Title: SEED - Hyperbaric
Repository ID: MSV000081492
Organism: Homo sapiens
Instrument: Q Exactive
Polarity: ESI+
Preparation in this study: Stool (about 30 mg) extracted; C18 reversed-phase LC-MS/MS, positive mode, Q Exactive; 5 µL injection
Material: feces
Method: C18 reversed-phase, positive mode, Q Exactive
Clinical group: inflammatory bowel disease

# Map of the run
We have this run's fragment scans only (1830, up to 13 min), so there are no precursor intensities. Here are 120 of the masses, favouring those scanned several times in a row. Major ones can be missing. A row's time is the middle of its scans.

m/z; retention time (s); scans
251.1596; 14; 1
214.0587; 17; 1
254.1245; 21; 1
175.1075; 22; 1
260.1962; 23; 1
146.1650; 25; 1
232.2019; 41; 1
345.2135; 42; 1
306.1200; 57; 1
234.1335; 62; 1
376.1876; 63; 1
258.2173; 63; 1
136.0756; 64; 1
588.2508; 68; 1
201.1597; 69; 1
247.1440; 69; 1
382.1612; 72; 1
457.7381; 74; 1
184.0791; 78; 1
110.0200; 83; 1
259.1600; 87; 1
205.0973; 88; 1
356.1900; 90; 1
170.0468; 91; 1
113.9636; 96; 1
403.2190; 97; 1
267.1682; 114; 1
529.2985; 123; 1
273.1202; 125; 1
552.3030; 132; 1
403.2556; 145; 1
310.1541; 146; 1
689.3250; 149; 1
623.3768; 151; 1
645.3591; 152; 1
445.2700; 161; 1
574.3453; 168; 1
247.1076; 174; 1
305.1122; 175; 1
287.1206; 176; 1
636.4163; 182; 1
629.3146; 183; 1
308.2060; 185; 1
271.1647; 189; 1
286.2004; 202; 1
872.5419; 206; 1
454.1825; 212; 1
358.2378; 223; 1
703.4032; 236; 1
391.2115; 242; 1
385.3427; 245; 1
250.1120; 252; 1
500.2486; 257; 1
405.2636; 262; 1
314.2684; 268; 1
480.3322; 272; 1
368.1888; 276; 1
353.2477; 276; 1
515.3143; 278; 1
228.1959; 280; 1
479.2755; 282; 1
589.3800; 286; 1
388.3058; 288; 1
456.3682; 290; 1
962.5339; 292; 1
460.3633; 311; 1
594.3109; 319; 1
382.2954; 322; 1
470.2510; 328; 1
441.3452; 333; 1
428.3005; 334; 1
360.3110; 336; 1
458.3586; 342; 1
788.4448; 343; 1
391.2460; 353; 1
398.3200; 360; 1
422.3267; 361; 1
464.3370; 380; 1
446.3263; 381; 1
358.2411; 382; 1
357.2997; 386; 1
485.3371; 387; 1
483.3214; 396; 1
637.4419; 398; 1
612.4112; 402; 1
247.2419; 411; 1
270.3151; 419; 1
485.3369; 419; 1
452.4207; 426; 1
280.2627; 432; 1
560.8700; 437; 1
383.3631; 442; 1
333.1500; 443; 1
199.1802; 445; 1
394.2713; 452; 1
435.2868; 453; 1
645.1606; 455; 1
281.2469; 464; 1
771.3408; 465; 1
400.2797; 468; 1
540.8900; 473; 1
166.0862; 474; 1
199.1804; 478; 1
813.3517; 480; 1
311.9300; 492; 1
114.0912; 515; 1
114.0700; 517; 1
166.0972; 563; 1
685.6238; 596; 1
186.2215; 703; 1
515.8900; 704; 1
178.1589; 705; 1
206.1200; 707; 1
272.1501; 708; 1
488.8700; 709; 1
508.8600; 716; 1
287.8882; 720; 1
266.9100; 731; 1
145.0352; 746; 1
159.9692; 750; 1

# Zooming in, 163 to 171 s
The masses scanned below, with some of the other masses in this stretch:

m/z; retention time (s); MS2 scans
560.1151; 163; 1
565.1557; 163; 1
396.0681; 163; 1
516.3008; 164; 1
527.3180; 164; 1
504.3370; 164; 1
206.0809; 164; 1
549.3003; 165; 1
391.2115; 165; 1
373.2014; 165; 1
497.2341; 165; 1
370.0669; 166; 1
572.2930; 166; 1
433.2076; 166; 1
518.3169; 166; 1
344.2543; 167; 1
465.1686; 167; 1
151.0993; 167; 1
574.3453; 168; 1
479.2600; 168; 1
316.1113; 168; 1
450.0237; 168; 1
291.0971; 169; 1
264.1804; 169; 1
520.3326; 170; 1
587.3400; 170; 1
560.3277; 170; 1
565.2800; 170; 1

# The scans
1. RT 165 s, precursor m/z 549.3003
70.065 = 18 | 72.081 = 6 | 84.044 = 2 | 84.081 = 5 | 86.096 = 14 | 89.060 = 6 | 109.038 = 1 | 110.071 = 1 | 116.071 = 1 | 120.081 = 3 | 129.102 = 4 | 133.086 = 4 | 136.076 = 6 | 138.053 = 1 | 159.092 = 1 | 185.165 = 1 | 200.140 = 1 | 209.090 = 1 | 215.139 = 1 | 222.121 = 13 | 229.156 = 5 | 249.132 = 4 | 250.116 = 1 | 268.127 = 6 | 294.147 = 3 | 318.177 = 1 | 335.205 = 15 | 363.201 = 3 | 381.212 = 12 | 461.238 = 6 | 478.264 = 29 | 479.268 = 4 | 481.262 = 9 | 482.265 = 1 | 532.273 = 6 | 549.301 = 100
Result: Likely formula C24H42N6O7 ([M+Na]+, ion C24H42N6NaO7+). Another ion of the same compound would help confirm this.
Peak formulas, by exact mass: 70.065 C4H8N+; 72.081 C4H10N+; 84.044 C4H6NO+; 84.081 C5H10N+; 86.096 C5H12N+; 109.038 C3H6N2NaO+; 110.071 C5H8N3+; 116.071 C5H10NO2+; 120.081 C8H10N+; 129.102 C6H13N2O+; 136.076 C8H10NO+; 159.092 C10H11N2+; 200.140 C9H18N3O2+; 209.090 C8H14N2NaO3+; 215.139 C10H19N2O3+; 222.121 C9H17N3NaO2+; 249.132 C10H18N4NaO2+; 250.116 C10H17N3NaO3+; 268.127 C10H19N3NaO4+; 294.147 C17H21NNaO2+; 363.201 C16H28N4NaO4+; 478.264 C21H37N5NaO6+ (C3H5NO lost); 481.262 C21H38N4NaO7+ (C3H4N2 lost); 532.273 C24H39N5NaO7+ (NH3 lost); 549.301 C24H42N6NaO7+ precursor

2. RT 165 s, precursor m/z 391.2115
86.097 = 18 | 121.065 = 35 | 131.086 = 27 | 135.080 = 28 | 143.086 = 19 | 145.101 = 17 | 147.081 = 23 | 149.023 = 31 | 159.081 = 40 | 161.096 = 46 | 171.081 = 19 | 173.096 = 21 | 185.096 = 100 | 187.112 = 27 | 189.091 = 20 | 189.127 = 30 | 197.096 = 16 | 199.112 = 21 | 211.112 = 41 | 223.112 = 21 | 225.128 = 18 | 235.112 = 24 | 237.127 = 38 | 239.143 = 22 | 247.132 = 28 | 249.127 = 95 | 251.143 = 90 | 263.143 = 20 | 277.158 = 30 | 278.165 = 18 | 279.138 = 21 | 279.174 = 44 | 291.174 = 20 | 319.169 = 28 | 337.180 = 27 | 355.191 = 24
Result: Mass differences fit 2 H2O to 355.191, 3 H2O to 337.180. Low-mass fragments fit 145.101 C11H13+, 143.086 C11H11+, 135.080 C9H11O+, 131.086 C10H11+, 121.065 C8H9O+, 86.097 C5H12N+. Commonly read as 86.097 (leucine or isoleucine immonium), though other structures fit. Formula: undetermined. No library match.

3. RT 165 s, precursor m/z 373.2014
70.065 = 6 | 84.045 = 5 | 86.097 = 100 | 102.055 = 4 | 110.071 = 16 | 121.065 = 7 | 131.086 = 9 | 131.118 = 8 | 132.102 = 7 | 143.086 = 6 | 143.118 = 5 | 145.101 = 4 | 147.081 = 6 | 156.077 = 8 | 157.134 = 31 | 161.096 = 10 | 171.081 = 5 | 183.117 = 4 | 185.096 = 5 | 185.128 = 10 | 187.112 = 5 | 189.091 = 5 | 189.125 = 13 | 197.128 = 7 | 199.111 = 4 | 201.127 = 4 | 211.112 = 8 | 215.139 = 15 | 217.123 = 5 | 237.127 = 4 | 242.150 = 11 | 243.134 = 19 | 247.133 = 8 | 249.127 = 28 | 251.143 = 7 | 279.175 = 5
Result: Low-mass fragments fit 157.134 C8H17N2O+, 156.077 C6H10N3O2+, 143.118 C7H15N2O+, 143.086 C11H11+, 132.102 C6H14NO2+, 131.118 C6H15N2O+, 131.086 C10H11+, 121.065 C8H9O+, 110.071 C5H8N3+, 86.097 C5H12N+, 70.065 C4H8N+. Commonly read as 110.071 (histidine immonium), 86.097 (leucine or isoleucine immonium), though other structures fit. Formula: undetermined. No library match.

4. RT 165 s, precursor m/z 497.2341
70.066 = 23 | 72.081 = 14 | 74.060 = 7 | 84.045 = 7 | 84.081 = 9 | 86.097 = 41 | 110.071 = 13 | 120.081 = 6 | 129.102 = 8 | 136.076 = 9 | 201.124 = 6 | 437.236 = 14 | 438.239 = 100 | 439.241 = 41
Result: Low-mass fragments fit 136.076 C8H10NO+, 129.102 C6H13N2O+, 120.081 C8H10N+, 110.071 C5H8N3+, 86.097 C5H12N+, 84.081 C5H10N+, 84.045 C4H6NO+, 74.060 C3H8NO+, 72.081 C4H10N+, 70.066 C4H8N+. Commonly read as 86.097 (leucine or isoleucine immonium), 70.066 (proline immonium), though other structures fit. Formula: undetermined. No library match.

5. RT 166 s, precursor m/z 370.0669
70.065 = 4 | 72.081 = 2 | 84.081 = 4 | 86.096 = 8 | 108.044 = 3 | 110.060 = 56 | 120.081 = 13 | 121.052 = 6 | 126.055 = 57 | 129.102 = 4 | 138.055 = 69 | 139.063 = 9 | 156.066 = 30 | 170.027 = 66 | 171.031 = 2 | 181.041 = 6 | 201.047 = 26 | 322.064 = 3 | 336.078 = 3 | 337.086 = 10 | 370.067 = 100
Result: Likely formula C15H13F2N3O4S ([M+H]+, ion C15H14F2N3O4S+).
Peak formulas, by exact mass: 70.065 C4H8N+; 84.081 C5H10N+; 108.044 C6H6NO+; 110.060 C6H8NO+; 120.081 C8H10N+; 126.055 C6H8NO2+; 138.055 C7H8NO2+; 170.027 C7H8NO2S+; 181.041 C8H6FN2O2+; 201.047 C8H7F2N2O2+; 322.064 C14H10F2N3O4+ (CH4S lost); 336.078 C15H12F2N3O4+ (H2S lost); 337.086 C15H13F2N3O4+•; 370.067 C15H14F2N3O4S+ precursor

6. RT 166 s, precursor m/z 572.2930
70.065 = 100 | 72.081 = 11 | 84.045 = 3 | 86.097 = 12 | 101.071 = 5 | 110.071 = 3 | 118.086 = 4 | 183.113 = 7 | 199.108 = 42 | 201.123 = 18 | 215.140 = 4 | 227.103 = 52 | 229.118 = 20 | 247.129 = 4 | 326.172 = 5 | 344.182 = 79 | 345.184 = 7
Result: Likely formula C25H41N5O10 ([M+H]+, ion C25H42N5O10+).
Peak formulas, by exact mass: 70.065 C4H8N+; 72.081 C4H10N+; 86.097 C5H12N+; 101.071 C4H9N2O+; 183.113 C9H15N2O2+; 199.108 C9H15N2O3+; 201.123 C9H17N2O3+; 227.103 C10H15N2O4+; 229.118 C10H17N2O4+; 247.129 C10H19N2O5+; 326.172 C15H24N3O5+; 344.182 C15H26N3O6+

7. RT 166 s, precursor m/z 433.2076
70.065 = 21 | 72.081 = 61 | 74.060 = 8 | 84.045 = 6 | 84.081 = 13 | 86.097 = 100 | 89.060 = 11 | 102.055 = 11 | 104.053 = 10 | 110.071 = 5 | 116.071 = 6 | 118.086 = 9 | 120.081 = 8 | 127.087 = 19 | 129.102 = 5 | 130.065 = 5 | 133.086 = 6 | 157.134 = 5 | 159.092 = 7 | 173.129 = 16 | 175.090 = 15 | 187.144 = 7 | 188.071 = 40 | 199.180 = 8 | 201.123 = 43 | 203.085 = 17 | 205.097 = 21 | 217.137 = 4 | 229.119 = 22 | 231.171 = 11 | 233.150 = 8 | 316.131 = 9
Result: [M+H]+ of C21H28N4O6; a weak lead is CC(C)C(N)C(=O)NC(CCC(=O)O)C(=O)NC(Cc1c[nH]c2ccccc12)C(=O)O or something close to it.
Peak formulas, by exact mass: 70.065 C4H8N+; 72.081 C4H10N+; 74.060 C3H8NO+; 84.045 C4H6NO+; 84.081 C5H10N+; 86.097 C5H12N+; 102.055 C4H8NO2+; 110.071 C5H8N3+; 116.071 C5H10NO2+; 118.086 C5H12NO2+; 120.081 C8H10N+; 127.087 C6H11N2O+; 129.102 C6H13N2O+; 130.065 C9H8N+; 157.134 C8H17N2O+; 159.092 C10H11N2+; 173.129 C8H17N2O2+; 187.144 C9H19N2O2+; 188.071 C11H10NO2+; 199.180 C11H23N2O+; 201.123 C9H17N2O3+; 203.085 C16H11+; 205.097 C11H13N2O2+; 229.119 C10H17N2O4+; 231.171 C11H23N2O3+; 233.150 C10H21N2O4+
Possible structures for C21H28N4O6 [M+H]+ (probability): CC(C)C(N)C(=O)NC(CCC(=O)O)C(=O)NC(Cc1c[nH]c2ccccc12)C(=O)O, p=34%; CC(C)C(NC(=O)C(N)CCC(=O)O)C(=O)NC(Cc1c[nH]c2ccccc12)C(=O)O, p=7%; not listed, p=59%

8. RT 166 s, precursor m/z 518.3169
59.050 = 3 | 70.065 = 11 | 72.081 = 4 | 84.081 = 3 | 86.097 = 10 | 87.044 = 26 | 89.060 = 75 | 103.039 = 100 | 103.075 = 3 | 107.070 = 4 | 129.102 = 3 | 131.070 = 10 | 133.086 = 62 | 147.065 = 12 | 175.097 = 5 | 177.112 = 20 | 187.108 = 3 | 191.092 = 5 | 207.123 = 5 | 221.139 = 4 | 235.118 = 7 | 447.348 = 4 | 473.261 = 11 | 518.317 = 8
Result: Likely formula C22H44O12 ([M+NH4]+, ion C22H48NO12+). Likely class: Carboxylic acids and derivatives.
Peak formulas, by exact mass: 87.044 C4H7O2+; 89.060 C4H9O2+; 103.039 C4H7O3+; 107.070 C4H11O3+; 131.070 C6H11O3+; 133.086 C6H13O3+; 147.065 C6H11O4+; 175.097 C8H15O4+; 177.112 C8H17O4+; 191.092 C8H15O5+; 207.123 C9H19O5+; 235.118 C10H19O6+; 473.261 C20H41O12+ (C2H7N lost); 518.317 C22H48NO12+ precursor
Possible structures for C22H44O12 [M+NH4]+ (probability): CCOC(=O)COCCOCCOCCOCCOCCOCCOCCOCCOCCO (in silico), p=20%; COC(=O)CCOCCOCCOCCOCCOCCOCCOCCOCCOCCO, p=3%; not listed, p=77%

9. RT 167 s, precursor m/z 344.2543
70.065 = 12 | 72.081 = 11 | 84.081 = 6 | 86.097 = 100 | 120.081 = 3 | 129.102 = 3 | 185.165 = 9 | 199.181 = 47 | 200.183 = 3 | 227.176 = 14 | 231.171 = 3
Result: [M+H]+ of C17H33N3O4; a weak lead is Leu-Ile-Val, CCC(C)C(NC(=O)C(N)CC(C)C)C(=O)NC(C(=O)O)C(C)C or something close to it.
Peak formulas, by exact mass: 70.065 C4H8N+; 72.081 C4H10N+; 84.081 C5H10N+; 86.097 C5H12N+; 185.165 C10H21N2O+; 199.181 C11H23N2O+; 227.176 C12H23N2O2+

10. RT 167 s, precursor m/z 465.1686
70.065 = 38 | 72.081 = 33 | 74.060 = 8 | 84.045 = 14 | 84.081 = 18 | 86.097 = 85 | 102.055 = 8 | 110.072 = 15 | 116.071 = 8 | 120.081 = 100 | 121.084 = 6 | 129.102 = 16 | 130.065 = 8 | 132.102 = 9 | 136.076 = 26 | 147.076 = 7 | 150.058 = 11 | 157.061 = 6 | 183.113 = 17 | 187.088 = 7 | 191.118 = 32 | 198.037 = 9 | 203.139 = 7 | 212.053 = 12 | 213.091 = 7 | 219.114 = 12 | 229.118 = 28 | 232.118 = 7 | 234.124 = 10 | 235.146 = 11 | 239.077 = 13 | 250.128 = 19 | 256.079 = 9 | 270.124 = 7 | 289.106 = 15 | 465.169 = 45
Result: Low-mass fragments fit 157.061 C6H9N2O3+, 147.076 C5H11N2O3+, 136.076 C8H10NO+, 132.102 C6H14NO2+, 130.065 C9H8N+, 129.102 C6H13N2O+, 120.081 C8H10N+, 116.071 C5H10NO2+, 110.072 C5H8N3+, 102.055 C4H8NO2+, 86.097 C5H12N+, 84.081 C5H10N+, 84.045 C4H6NO+, 74.060 C3H8NO+, 72.081 C4H10N+, 70.065 C4H8N+. Commonly read as 136.076 (tyrosine immonium), 120.081 (phenylalanine immonium), 86.097 (leucine or isoleucine immonium), though other structures fit. Formula: undetermined. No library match.

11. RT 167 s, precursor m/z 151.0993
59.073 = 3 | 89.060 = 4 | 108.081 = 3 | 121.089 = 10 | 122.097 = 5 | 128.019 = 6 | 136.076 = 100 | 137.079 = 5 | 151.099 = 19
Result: Mass differences fit CH2O to 121.089. Low-mass fragments fit 136.076 C8H10NO+. Commonly read as 136.076 (tyrosine immonium), though other structures fit. Formula: undetermined. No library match.

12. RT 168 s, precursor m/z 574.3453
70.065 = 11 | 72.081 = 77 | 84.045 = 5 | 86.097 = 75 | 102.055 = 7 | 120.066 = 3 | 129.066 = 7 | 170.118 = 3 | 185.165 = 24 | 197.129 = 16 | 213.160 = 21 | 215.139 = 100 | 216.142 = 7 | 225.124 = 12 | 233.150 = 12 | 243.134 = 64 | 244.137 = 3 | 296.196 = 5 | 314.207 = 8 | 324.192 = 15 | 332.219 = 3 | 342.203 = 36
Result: Likely formula C26H47N5O9 ([M+H]+, ion C26H48N5O9+).
Peak formulas, by exact mass: 70.065 C4H8N+; 72.081 C4H10N+; 84.045 C4H6NO+; 86.097 C5H12N+; 102.055 C4H8NO2+; 129.066 C5H9N2O2+; 185.165 C10H21N2O+; 197.129 C10H17N2O2+; 213.160 C11H21N2O2+; 215.139 C10H19N2O3+; 225.124 C11H17N2O3+; 233.150 C10H21N2O4+; 243.134 C11H19N2O4+; 296.196 C15H26N3O3+; 314.207 C15H28N3O4+; 324.192 C16H26N3O4+; 342.203 C16H28N3O5+

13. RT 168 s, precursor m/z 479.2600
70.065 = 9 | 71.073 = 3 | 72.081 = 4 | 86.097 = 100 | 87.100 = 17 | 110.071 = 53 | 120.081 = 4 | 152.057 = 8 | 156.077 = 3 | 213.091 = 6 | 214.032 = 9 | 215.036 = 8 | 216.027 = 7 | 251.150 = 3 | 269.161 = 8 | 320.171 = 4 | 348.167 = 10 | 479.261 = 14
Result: Ion formula C22H35N6O6+; adduct and structure open.
Peak formulas, by exact mass: 70.065 C4H8N+; 86.097 C5H12N+; 110.071 C5H8N3+; 152.057 C5H6N5O+; 213.091 C14H13O2+; 269.161 C12H21N4O3+; 348.167 C16H22N5O4+; 479.261 C22H35N6O6+ precursor

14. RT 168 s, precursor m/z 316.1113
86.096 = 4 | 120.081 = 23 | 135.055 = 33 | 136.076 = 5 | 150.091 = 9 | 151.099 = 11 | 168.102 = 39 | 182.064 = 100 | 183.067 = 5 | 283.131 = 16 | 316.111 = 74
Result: Likely 5-O-Desmethyl Omeprazole Sulfide, COc1c(C)cnc(CSc2nc3ccc(O)cc3[nH]2)c1C (C16H17N3O2S, [M+H]+).
Peak formulas, by exact mass: 86.096 C5H12N+; 120.081 C8H10N+; 135.055 C7H7N2O+ (*c1nc2ccc(O)cc2[nH]1); 136.076 C8H10NO+ (*c1ncc(C)c(OC)c1C); 150.091 C9H12NO+ (*Cc1ncc(C)c(OC)c1C); 151.099 C9H13NO+•; 168.102 C9H14NO2+; 182.064 C9H12NOS+ (*SCc1ncc(C)c(OC)c1C); 283.131 C16H17N3O2+•; 316.111 C16H18N3O2S+ precursor
Possible structures for C16H17N3O2S [M+H]+ (probability): 5-O-Desmethyl Omeprazole Sulfide, COc1c(C)cnc(CSc2nc3ccc(O)cc3[nH]2)c1C, p=77%; not listed, p=23%

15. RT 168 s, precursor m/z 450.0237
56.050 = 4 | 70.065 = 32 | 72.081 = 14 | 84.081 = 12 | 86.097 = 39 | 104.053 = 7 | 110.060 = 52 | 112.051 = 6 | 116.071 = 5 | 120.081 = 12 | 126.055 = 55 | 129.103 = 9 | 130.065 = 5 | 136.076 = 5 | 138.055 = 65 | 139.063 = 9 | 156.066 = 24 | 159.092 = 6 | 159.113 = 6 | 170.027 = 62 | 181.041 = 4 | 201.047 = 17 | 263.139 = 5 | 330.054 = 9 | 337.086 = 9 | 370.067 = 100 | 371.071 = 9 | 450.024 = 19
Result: Best ion formula, uncertain: C15H14F2N3O7S2+.
Peak formulas, by exact mass: 56.050 C3H6N+; 70.065 C4H8N+; 72.081 C4H10N+; 84.081 C5H10N+; 104.053 C4H10NS+; 110.060 C6H8NO+; 112.051 C4H6N3O+; 116.071 C5H10NO2+; 120.081 C8H10N+; 126.055 C6H8NO2+; 130.065 C9H8N+; 138.055 C7H8NO2+; 170.027 C7H8NO2S+; 201.047 C8H7F2N2O2+; 370.067 C15H14F2N3O4S+ (SO3 lost); 450.024 C15H14F2N3O7S2+ precursor

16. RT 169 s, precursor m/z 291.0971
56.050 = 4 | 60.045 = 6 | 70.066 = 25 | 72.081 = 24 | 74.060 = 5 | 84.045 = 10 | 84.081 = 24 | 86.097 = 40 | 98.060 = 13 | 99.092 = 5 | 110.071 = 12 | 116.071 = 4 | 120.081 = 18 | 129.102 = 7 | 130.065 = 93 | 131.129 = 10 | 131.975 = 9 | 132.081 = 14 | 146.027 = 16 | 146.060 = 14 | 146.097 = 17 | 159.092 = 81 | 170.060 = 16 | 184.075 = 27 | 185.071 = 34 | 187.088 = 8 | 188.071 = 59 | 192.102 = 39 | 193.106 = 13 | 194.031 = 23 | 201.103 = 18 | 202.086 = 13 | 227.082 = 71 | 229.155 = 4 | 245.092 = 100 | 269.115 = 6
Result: [M+H]+ of C14H14N2O5; best candidate, uncertain: Malonyltryptophan, O=C(O)CC(=O)NC(Cc1c[nH]c2ccccc12)C(=O)O.
Peak formulas, by exact mass: 56.050 C3H6N+; 60.045 C2H6NO+; 70.066 C4H8N+; 72.081 C4H10N+; 74.060 C3H8NO+; 84.045 C4H6NO+; 84.081 C5H10N+; 98.060 C5H8NO+; 116.071 C5H10NO2+; 120.081 C8H10N+; 130.065 C9H8N+; 132.081 C9H10N+; 146.060 C9H8NO+; 146.097 C10H12N+; 159.092 C10H11N2+; 170.060 C11H8NO+; 184.075 C12H10NO+; 185.071 C11H9N2O+; 188.071 C11H10NO2+; 192.102 C11H14NO2+ (C3HNO3 lost); 201.103 C12H13N2O+ (C2H2O4 lost); 202.086 C12H12NO2+ (C2H3NO3 lost); 227.082 C13H11N2O2+ (CH2O2 + H2O lost); 245.092 C13H13N2O3+ (CH2O2 lost)
Possible structures for C14H14N2O5 [M+H]+ (probability): Malonyltryptophan, O=C(O)CC(=O)NC(Cc1c[nH]c2ccccc12)C(=O)O, p=57%; not listed, p=43%

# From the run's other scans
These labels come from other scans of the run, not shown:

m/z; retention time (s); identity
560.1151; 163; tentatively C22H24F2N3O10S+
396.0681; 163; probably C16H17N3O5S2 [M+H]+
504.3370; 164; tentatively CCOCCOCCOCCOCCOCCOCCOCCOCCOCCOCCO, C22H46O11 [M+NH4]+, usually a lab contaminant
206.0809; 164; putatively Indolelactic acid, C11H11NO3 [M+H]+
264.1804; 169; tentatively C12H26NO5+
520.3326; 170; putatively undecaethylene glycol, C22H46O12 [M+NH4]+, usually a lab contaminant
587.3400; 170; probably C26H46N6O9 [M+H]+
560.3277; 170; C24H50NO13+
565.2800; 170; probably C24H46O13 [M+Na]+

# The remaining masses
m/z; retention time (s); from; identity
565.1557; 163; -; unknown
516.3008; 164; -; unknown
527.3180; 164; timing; probably [M+H]+ of the molecule that gives 549.3003 (C24H42N6O7)
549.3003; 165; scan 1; probably C24H42N6O7 [M+Na]+
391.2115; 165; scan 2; unknown
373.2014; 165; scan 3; unknown
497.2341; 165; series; likely a PEG-type polymer or detergent, in a series 44.026 Da apart in neutral mass
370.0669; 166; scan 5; probably C15H13F2N3O4S [M+H]+
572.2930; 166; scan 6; probably C25H41N5O10 [M+H]+
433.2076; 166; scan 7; tentatively CC(C)C(N)C(=O)NC(CCC(=O)O)C(=O)NC(Cc1c[nH]c2ccccc12)C(=O)O or an isomer, C21H28N4O6 [M+H]+
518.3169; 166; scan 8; probably C22H44O12 [M+NH4]+
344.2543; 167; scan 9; tentatively Leu-Ile-Val or an isomer, C17H33N3O4 [M+H]+
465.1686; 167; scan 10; unknown
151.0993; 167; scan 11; unknown
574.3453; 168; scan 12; probably C26H47N5O9 [M+H]+
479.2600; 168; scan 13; C22H35N6O6+
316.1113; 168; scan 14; likely 5-O-Desmethyl Omeprazole Sulfide, C16H17N3O2S [M+H]+
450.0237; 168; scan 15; tentatively C15H14F2N3O7S2+
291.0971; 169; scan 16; tentatively Malonyltryptophan, C14H14N2O5 [M+H]+

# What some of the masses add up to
- At 165 s, 2 masses probably come from one molecule, C24H42N6O7: 549.3003 [M+Na]+ and 527.3180 [M+H]+.